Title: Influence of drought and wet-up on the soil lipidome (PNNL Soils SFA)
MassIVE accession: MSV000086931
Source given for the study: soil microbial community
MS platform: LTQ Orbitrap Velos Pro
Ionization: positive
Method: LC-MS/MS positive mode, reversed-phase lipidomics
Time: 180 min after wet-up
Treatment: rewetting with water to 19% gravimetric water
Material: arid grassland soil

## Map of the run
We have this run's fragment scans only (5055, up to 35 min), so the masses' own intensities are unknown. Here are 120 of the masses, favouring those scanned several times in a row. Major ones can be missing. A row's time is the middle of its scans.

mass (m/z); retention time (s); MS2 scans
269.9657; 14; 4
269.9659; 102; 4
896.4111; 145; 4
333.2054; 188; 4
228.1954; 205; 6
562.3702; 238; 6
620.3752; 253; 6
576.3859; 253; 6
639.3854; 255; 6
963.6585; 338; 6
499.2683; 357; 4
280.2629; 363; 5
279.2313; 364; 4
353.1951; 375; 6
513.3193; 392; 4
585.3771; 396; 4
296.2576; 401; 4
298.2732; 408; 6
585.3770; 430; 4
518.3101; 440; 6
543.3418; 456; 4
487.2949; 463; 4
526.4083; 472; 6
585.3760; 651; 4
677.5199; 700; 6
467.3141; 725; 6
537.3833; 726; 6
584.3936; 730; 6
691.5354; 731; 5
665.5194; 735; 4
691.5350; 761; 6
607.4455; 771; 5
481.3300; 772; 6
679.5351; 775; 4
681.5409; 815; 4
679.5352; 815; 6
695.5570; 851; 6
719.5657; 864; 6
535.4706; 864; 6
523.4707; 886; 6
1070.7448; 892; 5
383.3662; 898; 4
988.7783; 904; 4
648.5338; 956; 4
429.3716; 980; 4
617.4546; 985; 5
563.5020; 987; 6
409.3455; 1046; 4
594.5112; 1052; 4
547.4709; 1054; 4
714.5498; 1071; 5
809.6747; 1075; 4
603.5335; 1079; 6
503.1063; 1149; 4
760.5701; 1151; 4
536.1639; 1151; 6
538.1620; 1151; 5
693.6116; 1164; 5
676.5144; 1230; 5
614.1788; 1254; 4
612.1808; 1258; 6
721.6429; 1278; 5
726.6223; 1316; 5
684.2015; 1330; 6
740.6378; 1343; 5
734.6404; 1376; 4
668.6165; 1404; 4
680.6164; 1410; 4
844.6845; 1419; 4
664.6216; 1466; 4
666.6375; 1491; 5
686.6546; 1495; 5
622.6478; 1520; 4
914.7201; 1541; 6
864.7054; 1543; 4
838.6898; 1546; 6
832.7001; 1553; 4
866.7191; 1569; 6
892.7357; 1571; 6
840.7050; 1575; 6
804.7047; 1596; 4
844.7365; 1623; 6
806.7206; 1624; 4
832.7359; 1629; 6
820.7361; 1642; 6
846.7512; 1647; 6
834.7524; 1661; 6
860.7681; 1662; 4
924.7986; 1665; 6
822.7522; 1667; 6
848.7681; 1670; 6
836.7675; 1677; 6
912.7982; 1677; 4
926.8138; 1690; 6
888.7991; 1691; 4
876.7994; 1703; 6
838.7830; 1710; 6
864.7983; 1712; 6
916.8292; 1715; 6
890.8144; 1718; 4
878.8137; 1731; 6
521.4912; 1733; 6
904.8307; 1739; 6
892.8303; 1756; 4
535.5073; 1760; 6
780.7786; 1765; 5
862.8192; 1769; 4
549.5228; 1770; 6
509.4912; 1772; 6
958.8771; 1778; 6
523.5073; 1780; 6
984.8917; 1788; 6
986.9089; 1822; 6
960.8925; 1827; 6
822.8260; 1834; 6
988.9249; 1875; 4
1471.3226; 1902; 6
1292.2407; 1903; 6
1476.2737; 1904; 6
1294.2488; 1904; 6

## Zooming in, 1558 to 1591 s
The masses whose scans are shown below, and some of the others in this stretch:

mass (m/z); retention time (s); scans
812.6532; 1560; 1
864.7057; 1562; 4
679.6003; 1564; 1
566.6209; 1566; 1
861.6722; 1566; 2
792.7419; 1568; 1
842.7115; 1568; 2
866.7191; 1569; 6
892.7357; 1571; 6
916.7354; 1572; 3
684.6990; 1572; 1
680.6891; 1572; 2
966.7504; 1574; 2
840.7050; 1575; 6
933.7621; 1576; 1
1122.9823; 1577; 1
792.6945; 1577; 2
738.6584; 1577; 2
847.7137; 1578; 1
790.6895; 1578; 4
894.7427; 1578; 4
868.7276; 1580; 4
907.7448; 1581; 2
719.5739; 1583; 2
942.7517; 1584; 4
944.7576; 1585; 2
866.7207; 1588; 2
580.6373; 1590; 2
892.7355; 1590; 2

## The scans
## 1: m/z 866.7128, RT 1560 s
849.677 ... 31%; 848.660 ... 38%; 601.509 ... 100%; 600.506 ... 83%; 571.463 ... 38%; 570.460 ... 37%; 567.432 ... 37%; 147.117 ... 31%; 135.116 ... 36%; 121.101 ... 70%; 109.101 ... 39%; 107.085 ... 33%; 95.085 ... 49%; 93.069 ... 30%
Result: Best ion formula, uncertain: C55H94NO6+. What was isolated is the M+2 isotope of that ion.

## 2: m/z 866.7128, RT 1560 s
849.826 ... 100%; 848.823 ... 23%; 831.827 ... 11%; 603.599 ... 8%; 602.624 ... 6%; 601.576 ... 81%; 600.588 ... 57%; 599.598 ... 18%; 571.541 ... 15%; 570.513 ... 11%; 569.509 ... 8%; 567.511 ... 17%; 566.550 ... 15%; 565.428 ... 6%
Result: Best ion formula, uncertain: C55H94NO6+. What was isolated is the M+2 isotope of that ion.

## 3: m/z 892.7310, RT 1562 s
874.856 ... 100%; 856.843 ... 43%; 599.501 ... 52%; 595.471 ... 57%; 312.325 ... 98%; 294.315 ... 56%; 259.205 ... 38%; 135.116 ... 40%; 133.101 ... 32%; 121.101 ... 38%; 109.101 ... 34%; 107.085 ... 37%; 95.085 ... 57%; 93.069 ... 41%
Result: Ion formula C57H98NO6+; adduct and structure open. Class: Glycerolipids.
Peak formulas, by exact mass: 93.069 C7H9+; 95.085 C7H11+; 107.085 C8H11+; 109.101 C8H13+; 121.101 C9H13+; 133.101 C10H13+; 135.116 C10H15+; 259.205 C18H27O+; 294.315 C20H40N+; 312.325 C20H42NO+; 595.471 C39H63O4+; 599.501 C39H67O4+

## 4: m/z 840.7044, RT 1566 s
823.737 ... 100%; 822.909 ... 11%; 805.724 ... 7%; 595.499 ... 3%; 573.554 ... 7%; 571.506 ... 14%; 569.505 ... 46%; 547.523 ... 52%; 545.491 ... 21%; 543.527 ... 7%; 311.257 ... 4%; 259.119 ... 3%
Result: Best ion formula, uncertain: C53H94NO6+. This scan alone may not settle the call.

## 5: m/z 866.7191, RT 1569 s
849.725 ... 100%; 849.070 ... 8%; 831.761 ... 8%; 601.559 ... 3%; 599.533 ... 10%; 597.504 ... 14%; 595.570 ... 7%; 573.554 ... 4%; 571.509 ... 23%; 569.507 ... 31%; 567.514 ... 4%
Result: Best ion formula, uncertain: C55H96NO6+.

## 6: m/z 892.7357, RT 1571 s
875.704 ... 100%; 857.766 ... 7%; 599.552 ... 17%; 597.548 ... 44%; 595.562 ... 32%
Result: Best ion formula, uncertain: C57H98NO6+. This scan alone may not settle the call.

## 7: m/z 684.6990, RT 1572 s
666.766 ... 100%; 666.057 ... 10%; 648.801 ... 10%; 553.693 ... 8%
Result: Reads as inorganic or metal-containing ion.

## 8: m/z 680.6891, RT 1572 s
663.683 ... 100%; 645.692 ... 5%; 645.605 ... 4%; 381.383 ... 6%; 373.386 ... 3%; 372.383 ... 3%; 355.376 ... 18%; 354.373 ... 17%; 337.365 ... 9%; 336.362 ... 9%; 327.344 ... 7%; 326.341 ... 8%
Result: Ion formula C44H90NO3+; adduct and structure open.

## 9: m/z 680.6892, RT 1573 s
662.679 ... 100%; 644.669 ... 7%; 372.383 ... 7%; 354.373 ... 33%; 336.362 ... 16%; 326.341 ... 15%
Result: Likely the lipid Cer 44:0;O2 (C44H89NO3, [M+H]+).
Peak formulas, by exact mass: 326.341 C21H44NO+; 336.362 C23H46N+; 354.373 C23H48NO+; 372.383 C23H50NO2+; 644.669 C44H86NO+; 662.679 C44H88NO2+

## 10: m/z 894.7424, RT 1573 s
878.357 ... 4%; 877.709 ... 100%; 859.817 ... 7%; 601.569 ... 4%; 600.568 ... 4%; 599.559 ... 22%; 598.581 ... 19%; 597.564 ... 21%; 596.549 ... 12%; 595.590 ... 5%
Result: Best ion formula, uncertain: C57H98NO6+. What was isolated is the M+2 isotope of that ion.

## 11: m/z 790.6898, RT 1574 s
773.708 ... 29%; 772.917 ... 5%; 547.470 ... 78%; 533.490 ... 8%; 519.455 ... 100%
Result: Ion formula C49H92NO6+; adduct and structure open. This scan alone may not settle the call. Some main peaks are unassigned, so the spectrum may be mixed.

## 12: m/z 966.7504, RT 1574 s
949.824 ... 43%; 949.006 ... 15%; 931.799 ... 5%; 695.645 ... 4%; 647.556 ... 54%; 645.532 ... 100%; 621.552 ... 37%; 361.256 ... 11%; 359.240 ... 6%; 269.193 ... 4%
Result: Best ion formula, uncertain: C63H100NO6+.

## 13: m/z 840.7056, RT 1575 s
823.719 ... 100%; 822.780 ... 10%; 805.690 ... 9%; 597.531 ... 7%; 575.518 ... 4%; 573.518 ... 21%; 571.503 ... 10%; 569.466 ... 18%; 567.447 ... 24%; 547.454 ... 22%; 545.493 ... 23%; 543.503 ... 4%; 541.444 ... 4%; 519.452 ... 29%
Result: Best ion formula, uncertain: C53H94NO6+. Some main peaks are unassigned, so the spectrum may be mixed.

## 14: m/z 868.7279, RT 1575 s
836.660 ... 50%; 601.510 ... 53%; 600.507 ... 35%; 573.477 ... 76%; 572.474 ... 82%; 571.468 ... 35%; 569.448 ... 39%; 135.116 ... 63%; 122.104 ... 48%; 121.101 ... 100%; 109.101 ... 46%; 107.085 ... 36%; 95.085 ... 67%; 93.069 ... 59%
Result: Best ion formula, uncertain: C55H96NO6+.

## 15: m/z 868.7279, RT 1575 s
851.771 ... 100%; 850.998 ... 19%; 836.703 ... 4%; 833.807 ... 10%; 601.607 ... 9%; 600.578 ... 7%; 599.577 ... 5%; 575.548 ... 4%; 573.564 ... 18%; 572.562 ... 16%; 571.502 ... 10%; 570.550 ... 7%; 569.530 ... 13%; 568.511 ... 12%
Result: Ion formula C55H96NO6+; adduct and structure open. What was isolated is the M+2 isotope of that ion.

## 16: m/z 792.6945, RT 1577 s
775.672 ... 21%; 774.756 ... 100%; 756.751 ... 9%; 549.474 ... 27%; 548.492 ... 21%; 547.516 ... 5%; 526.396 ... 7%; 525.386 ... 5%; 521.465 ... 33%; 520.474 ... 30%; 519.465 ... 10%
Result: Best ion formula, uncertain: C49H92NO6+. What was isolated is the M+2 isotope of that ion.

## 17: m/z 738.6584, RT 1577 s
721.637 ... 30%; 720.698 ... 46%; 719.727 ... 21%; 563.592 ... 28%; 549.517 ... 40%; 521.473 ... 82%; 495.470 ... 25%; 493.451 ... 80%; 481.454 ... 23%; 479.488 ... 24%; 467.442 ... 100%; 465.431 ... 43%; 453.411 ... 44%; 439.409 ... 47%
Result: Best ion formula, uncertain: C45H88NO6+.

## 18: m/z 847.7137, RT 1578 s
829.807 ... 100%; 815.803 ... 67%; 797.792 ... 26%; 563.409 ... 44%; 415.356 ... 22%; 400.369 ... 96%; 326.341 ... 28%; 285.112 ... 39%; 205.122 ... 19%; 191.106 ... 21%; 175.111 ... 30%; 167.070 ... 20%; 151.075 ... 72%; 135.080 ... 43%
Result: C56H95O5+; most likely C56H94O5 as [M+H]+. No structure assigned. Class: Prenol lipids.
Peak formulas, by exact mass: 135.080 C9H11O+; 151.075 C9H11O2+; 167.070 C9H11O3+; 175.111 C12H15O+; 191.106 C12H15O2+; 205.122 C13H17O2+; 285.112 C17H17O4+; 400.369 C28H48O+•; 415.356 C28H47O2+; 563.409 C37H55O4+

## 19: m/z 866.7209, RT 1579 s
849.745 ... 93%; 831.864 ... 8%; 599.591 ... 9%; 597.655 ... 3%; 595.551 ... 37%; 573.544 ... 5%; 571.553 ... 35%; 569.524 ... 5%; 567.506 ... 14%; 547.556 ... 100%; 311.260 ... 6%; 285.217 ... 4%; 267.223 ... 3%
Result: Best ion formula, uncertain: C55H96NO6+.

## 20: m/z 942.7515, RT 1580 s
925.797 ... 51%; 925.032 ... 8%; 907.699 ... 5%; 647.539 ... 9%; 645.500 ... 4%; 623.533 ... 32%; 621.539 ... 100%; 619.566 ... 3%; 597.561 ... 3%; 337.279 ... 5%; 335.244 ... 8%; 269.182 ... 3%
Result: Best ion formula, uncertain: C61H100NO6+.
Peak formulas, by exact mass: 621.539 C46H69+; 647.539 C44H71O3+

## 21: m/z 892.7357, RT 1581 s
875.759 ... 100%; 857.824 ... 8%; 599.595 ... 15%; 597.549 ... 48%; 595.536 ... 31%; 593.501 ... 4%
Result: Best ion formula, uncertain: C57H98NO6+. Some main peaks are unassigned, so the spectrum may be mixed.

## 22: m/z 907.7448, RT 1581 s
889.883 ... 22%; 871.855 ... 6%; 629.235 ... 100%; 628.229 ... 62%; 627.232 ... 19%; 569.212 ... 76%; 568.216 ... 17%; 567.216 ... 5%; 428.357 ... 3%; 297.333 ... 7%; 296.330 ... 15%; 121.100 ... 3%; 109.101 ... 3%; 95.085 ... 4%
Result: Best ion formula, uncertain: C57H99N2O6+. Another ion of the same compound would help confirm this. Some main peaks are unassigned, so the spectrum may be mixed.

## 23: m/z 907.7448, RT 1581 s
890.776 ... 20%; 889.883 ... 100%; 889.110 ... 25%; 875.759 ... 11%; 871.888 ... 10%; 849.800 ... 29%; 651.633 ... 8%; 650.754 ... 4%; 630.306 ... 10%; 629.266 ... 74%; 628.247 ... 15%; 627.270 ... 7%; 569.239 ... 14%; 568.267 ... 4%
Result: Best ion formula, uncertain: C57H99N2O6+. Another ion of the same compound would help confirm this. Some main peaks are unassigned, so the spectrum may be mixed.

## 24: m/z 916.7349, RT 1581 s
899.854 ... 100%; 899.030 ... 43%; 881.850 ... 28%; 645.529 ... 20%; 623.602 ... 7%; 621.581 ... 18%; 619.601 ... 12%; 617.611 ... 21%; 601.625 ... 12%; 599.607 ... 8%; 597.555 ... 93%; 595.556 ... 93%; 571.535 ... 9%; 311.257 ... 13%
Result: Best ion formula, uncertain: C59H98NO6+. Some main peaks are unassigned, so the spectrum may be mixed.

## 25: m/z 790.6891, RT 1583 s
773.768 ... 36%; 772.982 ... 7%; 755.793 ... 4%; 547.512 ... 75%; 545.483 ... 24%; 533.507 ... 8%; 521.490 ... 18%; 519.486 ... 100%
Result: Ion formula C49H92NO6+; adduct and structure open. This scan alone may not settle the call.

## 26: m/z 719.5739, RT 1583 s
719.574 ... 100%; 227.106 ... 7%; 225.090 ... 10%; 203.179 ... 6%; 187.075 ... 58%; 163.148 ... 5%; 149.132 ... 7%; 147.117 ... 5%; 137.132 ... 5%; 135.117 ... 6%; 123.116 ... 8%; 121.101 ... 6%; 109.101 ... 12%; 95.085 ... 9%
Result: C51H75O2+; most likely C51H74O2 as [M+H]+. No structure assigned. Class: Prenol lipids.
Peak formulas, by exact mass: 95.085 C7H11+; 109.101 C8H13+; 121.101 C9H13+; 123.116 C9H15+; 135.117 C10H15+; 137.132 C10H17+; 147.117 C11H15+; 149.132 C11H17+; 163.148 C12H19+; 187.075 C12H11O2+; 203.179 C15H23+; 225.090 C15H13O2+; 227.106 C15H15O2+; 719.574 precursor
Ranked candidates for C51H74O2 [M+H]+: 0.29 CC(C)=CCCC(C)=CCCC(C)=CCCC(C)=CCCC(C)=CCCC(C)=CCCC(C)=CCCC(C)CCC1=C(C)C(=O)c2ccccc2C1=O; 0.71 none of these

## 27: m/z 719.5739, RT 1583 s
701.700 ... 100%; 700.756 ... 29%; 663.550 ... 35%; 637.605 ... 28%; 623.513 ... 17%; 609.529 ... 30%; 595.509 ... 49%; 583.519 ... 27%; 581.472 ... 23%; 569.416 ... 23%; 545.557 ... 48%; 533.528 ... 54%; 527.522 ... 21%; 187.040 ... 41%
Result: Ion formula C51H75O2+; adduct and structure open. This scan alone may not settle the call.

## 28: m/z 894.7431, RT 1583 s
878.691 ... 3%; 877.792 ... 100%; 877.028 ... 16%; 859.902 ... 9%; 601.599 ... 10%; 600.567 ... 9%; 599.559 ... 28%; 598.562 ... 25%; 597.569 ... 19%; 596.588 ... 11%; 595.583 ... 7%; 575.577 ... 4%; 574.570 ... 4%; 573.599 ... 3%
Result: Best ion formula, uncertain: C57H98NO6+. What was isolated is the M+2 isotope of that ion.

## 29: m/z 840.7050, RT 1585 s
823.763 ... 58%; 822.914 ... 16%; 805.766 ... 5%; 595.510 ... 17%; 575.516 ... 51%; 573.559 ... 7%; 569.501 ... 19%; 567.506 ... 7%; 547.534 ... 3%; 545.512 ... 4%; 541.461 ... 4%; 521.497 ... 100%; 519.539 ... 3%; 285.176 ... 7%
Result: Best ion formula, uncertain: C53H94NO6+.

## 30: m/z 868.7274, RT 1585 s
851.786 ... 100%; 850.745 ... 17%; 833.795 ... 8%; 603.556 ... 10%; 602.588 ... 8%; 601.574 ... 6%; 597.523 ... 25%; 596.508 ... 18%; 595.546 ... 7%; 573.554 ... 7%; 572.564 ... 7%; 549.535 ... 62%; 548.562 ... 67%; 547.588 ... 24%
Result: Best ion formula, uncertain: C55H96NO6+. What was isolated is the M+2 isotope of that ion.

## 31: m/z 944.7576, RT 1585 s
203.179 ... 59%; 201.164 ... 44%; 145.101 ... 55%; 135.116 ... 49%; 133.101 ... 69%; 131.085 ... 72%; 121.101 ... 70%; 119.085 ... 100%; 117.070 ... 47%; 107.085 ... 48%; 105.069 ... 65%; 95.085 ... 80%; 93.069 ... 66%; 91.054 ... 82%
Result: Low-mass fragments fit 145.101 C11H13+, 135.116 C10H15+, 133.101 C10H13+, 131.085 C10H11+, 121.101 C9H13+, 119.085 C9H11+, 117.070 C9H9+, 107.085 C8H11+, 105.069 C8H9+, 95.085 C7H11+, 93.069 C7H9+, 91.054 C7H7+.

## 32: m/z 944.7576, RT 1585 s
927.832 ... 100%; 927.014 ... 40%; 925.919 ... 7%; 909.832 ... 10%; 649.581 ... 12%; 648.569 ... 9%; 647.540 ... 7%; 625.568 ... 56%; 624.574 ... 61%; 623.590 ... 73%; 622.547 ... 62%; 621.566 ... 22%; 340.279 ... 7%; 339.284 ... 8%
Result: Best ion formula, uncertain: C61H100NO6+. What was isolated is the M+2 isotope of that ion.

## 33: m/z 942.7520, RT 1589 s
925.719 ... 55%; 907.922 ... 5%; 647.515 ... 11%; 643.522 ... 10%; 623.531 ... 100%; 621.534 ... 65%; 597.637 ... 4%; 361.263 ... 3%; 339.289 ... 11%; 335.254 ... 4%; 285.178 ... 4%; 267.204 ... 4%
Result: Best ion formula, uncertain: C61H100NO6+.

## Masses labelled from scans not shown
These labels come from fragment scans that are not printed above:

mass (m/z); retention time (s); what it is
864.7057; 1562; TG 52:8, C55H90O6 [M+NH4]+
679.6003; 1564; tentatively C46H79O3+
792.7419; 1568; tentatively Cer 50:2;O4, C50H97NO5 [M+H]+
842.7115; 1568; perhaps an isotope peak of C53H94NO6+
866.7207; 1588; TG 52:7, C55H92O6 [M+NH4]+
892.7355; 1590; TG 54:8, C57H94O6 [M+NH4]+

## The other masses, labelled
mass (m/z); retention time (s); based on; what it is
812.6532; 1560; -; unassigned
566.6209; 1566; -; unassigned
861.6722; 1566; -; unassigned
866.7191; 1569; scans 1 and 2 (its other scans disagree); perhaps an isotope peak of C55H94NO6+
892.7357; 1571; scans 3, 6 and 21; C57H98NO6+
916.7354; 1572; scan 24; tentatively C59H98NO6+ (the spectrum may be mixed)
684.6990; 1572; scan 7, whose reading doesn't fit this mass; unassigned
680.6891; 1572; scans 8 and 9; likely Cer 44:0;O2, C44H89NO3 [M+H]+
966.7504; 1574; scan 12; tentatively C63H100NO6+
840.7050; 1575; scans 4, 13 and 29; tentatively C53H94NO6+
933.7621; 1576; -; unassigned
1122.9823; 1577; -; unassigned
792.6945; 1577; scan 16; perhaps an isotope peak of C49H92NO6+
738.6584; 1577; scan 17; tentatively C45H88NO6+
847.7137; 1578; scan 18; probably C56H94O5 [M+H]+
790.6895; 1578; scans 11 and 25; probably C49H92NO6+ (the spectrum may be mixed)
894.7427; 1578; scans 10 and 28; perhaps an isotope peak of C57H98NO6+
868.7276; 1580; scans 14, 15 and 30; perhaps an isotope peak of C55H96NO6+
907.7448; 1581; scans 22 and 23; tentatively C57H99N2O6+ (the spectrum may be mixed)
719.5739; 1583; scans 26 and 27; probably C51H74O2 [M+H]+
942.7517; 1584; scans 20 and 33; tentatively C61H100NO6+
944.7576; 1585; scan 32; perhaps an isotope peak of C61H100NO6+
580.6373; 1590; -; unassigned